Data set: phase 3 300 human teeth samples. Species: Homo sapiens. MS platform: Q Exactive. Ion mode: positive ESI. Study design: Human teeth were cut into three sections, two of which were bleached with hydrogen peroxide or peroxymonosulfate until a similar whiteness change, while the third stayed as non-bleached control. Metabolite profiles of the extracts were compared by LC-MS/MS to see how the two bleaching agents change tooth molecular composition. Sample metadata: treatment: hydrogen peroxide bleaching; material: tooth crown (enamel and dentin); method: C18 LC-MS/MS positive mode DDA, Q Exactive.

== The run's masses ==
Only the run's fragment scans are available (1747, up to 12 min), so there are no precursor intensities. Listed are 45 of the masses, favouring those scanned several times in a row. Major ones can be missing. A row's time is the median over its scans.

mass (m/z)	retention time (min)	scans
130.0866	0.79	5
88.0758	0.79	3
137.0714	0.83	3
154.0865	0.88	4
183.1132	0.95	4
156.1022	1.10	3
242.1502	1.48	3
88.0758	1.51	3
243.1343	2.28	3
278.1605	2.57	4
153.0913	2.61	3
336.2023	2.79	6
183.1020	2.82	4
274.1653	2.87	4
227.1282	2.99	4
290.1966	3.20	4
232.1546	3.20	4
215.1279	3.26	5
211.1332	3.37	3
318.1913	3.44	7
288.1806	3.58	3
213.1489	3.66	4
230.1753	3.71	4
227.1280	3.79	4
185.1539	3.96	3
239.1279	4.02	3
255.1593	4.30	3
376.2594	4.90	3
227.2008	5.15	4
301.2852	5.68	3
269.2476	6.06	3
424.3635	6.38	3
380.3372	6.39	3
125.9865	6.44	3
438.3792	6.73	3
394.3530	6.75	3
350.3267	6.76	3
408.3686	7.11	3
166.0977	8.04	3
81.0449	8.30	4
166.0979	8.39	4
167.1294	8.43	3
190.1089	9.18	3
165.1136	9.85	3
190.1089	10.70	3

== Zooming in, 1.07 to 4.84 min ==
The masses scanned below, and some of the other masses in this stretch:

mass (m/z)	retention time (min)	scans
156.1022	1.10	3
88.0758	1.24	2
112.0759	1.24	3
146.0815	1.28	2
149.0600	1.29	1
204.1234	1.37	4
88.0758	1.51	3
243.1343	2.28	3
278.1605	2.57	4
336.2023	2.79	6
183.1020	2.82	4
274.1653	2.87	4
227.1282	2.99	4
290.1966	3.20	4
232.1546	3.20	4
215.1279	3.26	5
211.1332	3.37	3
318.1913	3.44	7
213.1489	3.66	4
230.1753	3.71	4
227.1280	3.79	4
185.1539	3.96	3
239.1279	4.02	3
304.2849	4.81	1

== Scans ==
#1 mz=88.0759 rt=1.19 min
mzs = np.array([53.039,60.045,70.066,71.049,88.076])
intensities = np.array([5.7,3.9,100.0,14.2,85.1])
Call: Likely formula C4H9NO ([M+H]+, ion C4H10NO+).
Assigned peaks:
- m/z 88.076 C4H10NO+ (precursor)
- m/z 71.049 C4H7O+
- m/z 70.066 C4H8N+
- m/z 53.039 C4H5+
Ranked candidates for C4H9NO [M+H]+:
- 12% 3-iminobutan-2-ol, CC(=N)C(C)O
- 8% 4-iminobutan-2-ol, CC(O)CC=N
- 5% 4-iminobutan-1-ol, N=CCCCO
- 75% none of these

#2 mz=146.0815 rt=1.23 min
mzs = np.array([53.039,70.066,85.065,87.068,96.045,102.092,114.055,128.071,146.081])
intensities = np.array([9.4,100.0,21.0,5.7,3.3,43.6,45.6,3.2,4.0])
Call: Likely formula C6H11NO3 ([M+H]+, ion C6H12NO3+).
Assigned peaks:
- m/z 146.081 C6H12NO3+ (precursor)
- m/z 114.055 C5H8NO2+
- m/z 102.092 C5H12NO+
- m/z 85.065 C5H9O+
- m/z 70.066 C4H8N+
- m/z 53.039 C4H5+

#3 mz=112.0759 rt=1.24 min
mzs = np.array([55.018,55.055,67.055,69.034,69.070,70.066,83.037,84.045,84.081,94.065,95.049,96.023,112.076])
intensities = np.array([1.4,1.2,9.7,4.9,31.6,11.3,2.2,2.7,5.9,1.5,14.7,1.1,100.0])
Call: Ion formula C6H10NO+; adduct and structure open.
Assigned peaks:
- m/z 112.076 C6H10NO+ (precursor)
- m/z 95.049 C6H7O+
- m/z 94.065 C6H8N+
- m/z 84.081 C5H10N+
- m/z 84.045 C4H6NO+
- m/z 70.066 C4H8N+
- m/z 69.070 C5H9+
- m/z 69.034 C4H5O+
- m/z 67.055 C5H7+
- m/z 55.018 C3H3O+

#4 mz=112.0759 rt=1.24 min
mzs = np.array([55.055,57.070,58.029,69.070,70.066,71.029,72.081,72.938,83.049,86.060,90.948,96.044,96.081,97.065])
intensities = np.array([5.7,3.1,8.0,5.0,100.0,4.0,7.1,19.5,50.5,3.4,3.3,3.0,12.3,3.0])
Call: Ion formula C6H10NO+; adduct and structure open.
Assigned peaks:
- m/z 83.049 C5H7O+
- m/z 70.066 C4H8N+
- m/z 69.070 C5H9+
- m/z 58.029 C2H4NO+
- m/z 55.055 C4H7+
Ranked candidates:
- 6% 3-methyl-N-methylidenebut-2-enamide, C=NC(=O)C=C(C)C as [M+H]+
- 4% N-(hydroxymethyl)-3-methylbut-2-enamide, CC(C)=CC(=O)NCO as [M+H-H2O]+
- 90% none of these

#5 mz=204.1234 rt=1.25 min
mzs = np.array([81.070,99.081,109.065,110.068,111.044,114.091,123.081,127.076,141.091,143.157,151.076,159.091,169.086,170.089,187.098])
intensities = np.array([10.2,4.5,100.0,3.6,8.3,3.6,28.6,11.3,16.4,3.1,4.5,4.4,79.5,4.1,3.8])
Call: Ion formula C9H18NO4+; adduct and structure open. Likely class: Lactones.
Assigned peaks:
- m/z 169.086 C9H13O3+
- m/z 151.076 C9H11O2+
- m/z 141.091 C8H13O2+
- m/z 127.076 C7H11O2+
- m/z 123.081 C8H11O+
- m/z 111.044 C6H7O2+
- m/z 109.065 C7H9O+
- m/z 99.081 C6H11O+
- m/z 81.070 C6H9+

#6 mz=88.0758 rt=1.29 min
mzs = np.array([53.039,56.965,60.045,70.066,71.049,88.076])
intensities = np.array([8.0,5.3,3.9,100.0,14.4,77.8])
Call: Likely formula C4H9NO ([M+H]+, ion C4H10NO+).
Assigned peaks:
- m/z 88.076 C4H10NO+ (precursor)
- m/z 71.049 C4H7O+
- m/z 70.066 C4H8N+
- m/z 53.039 C4H5+
Ranked candidates for C4H9NO [M+H]+:
- 12% 3-iminobutan-2-ol, CC(=N)C(C)O
- 8% 4-iminobutan-2-ol, CC(O)CC=N
- 5% 4-iminobutan-1-ol, N=CCCCO
- 75% none of these

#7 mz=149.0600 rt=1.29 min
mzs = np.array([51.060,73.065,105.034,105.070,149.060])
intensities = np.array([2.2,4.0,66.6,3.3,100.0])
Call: Likely formula C9H8O2 ([M+H]+, ion C9H9O2+).
Assigned peaks:
- m/z 149.060 C9H9O2+ (precursor)
- m/z 105.070 C8H9+
- m/z 105.034 C7H5O+
Ranked candidates for C9H8O2 [M+H]+:
- 32% Cinnamic acid, O=C(O)C=Cc1ccccc1
- 7% Vinyl benzoate, C=COC(=O)c1ccccc1
- 61% none of these

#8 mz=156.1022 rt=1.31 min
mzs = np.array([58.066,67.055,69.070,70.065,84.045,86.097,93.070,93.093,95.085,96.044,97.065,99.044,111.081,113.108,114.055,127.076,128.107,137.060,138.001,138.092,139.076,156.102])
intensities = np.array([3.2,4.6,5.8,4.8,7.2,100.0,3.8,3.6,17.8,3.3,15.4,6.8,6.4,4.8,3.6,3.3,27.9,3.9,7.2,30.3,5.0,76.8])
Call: Ion formula C8H14NO2+; adduct and structure open.
Assigned peaks:
- m/z 156.102 C8H14NO2+ (precursor)
- m/z 139.076 C8H11O2+
- m/z 138.092 C8H12NO+
- m/z 128.107 C7H14NO+
- m/z 111.081 C7H11O+
- m/z 99.044 C5H7O2+
- m/z 97.065 C6H9O+
- m/z 95.085 C7H11+
- m/z 86.097 C5H12N+
- m/z 84.045 C4H6NO+
- m/z 70.065 C4H8N+
- m/z 69.070 C5H9+
- m/z 67.055 C5H7+

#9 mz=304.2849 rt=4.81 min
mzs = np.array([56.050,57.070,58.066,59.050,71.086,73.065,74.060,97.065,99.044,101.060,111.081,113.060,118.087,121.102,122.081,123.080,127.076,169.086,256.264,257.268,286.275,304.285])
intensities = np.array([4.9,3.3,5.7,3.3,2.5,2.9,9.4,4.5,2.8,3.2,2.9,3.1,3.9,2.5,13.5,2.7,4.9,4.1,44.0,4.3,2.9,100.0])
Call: Ion formula C17H38NO3+; adduct and structure open.
Assigned peaks:
- m/z 304.285 C17H38NO3+ (precursor)
- m/z 286.275 C17H36NO2+
- m/z 256.264 C16H34NO+
- m/z 127.076 C7H11O2+
- m/z 123.080 C8H11O+
- m/z 122.081 C4H12NO3+
- m/z 121.102 C9H13+
- m/z 118.087 C5H12NO2+
- m/z 113.060 C6H9O2+
- m/z 111.081 C7H11O+
- m/z 101.060 C5H9O2+
- m/z 99.044 C5H7O2+
- m/z 97.065 C6H9O+
- m/z 74.060 C3H8NO+
- m/z 73.065 C4H9O+
- m/z 71.086 C5H11+
- m/z 59.050 C3H7O+
- m/z 58.066 C3H8N+
- m/z 57.070 C4H9+
- m/z 56.050 C3H6N+

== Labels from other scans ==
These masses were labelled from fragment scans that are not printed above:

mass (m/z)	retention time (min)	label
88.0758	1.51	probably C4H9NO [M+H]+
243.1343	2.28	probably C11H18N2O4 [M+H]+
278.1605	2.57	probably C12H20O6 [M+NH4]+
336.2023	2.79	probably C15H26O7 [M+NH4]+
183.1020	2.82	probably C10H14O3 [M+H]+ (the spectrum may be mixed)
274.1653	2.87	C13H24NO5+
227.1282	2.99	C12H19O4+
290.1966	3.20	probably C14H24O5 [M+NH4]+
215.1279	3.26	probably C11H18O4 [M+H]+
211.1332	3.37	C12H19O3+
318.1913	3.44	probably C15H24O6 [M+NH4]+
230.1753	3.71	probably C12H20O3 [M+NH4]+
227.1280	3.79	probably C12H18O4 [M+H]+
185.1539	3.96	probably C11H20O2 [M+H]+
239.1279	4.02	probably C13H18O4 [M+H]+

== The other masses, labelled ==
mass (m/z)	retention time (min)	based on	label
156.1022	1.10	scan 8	C8H14NO2+
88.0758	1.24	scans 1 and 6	probably C4H9NO [M+H]+
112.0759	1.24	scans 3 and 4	C6H10NO+
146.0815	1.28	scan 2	probably C6H11NO3 [M+H]+
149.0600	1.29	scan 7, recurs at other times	probably C9H8O2 [M+H]+ (perhaps background, or a peak's tail)
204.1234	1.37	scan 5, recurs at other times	C9H18NO4+ (perhaps background, or a peak's tail)
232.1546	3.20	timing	probably [M+NH4]+ of the molecule that gives 215.1279 (C11H18O4)
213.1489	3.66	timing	probably [M+H]+ of the molecule that gives 230.1753 (C12H20O3)
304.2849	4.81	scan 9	C17H38NO3+

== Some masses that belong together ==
- At 3.26 min, 2 masses probably come from one molecule, C11H18O4: 215.1279 [M+H]+ and 232.1546 [M+NH4]+.
- At 3.71 min, 2 masses probably come from one molecule, C12H20O3: 230.1753 [M+NH4]+ and 213.1489 [M+H]+.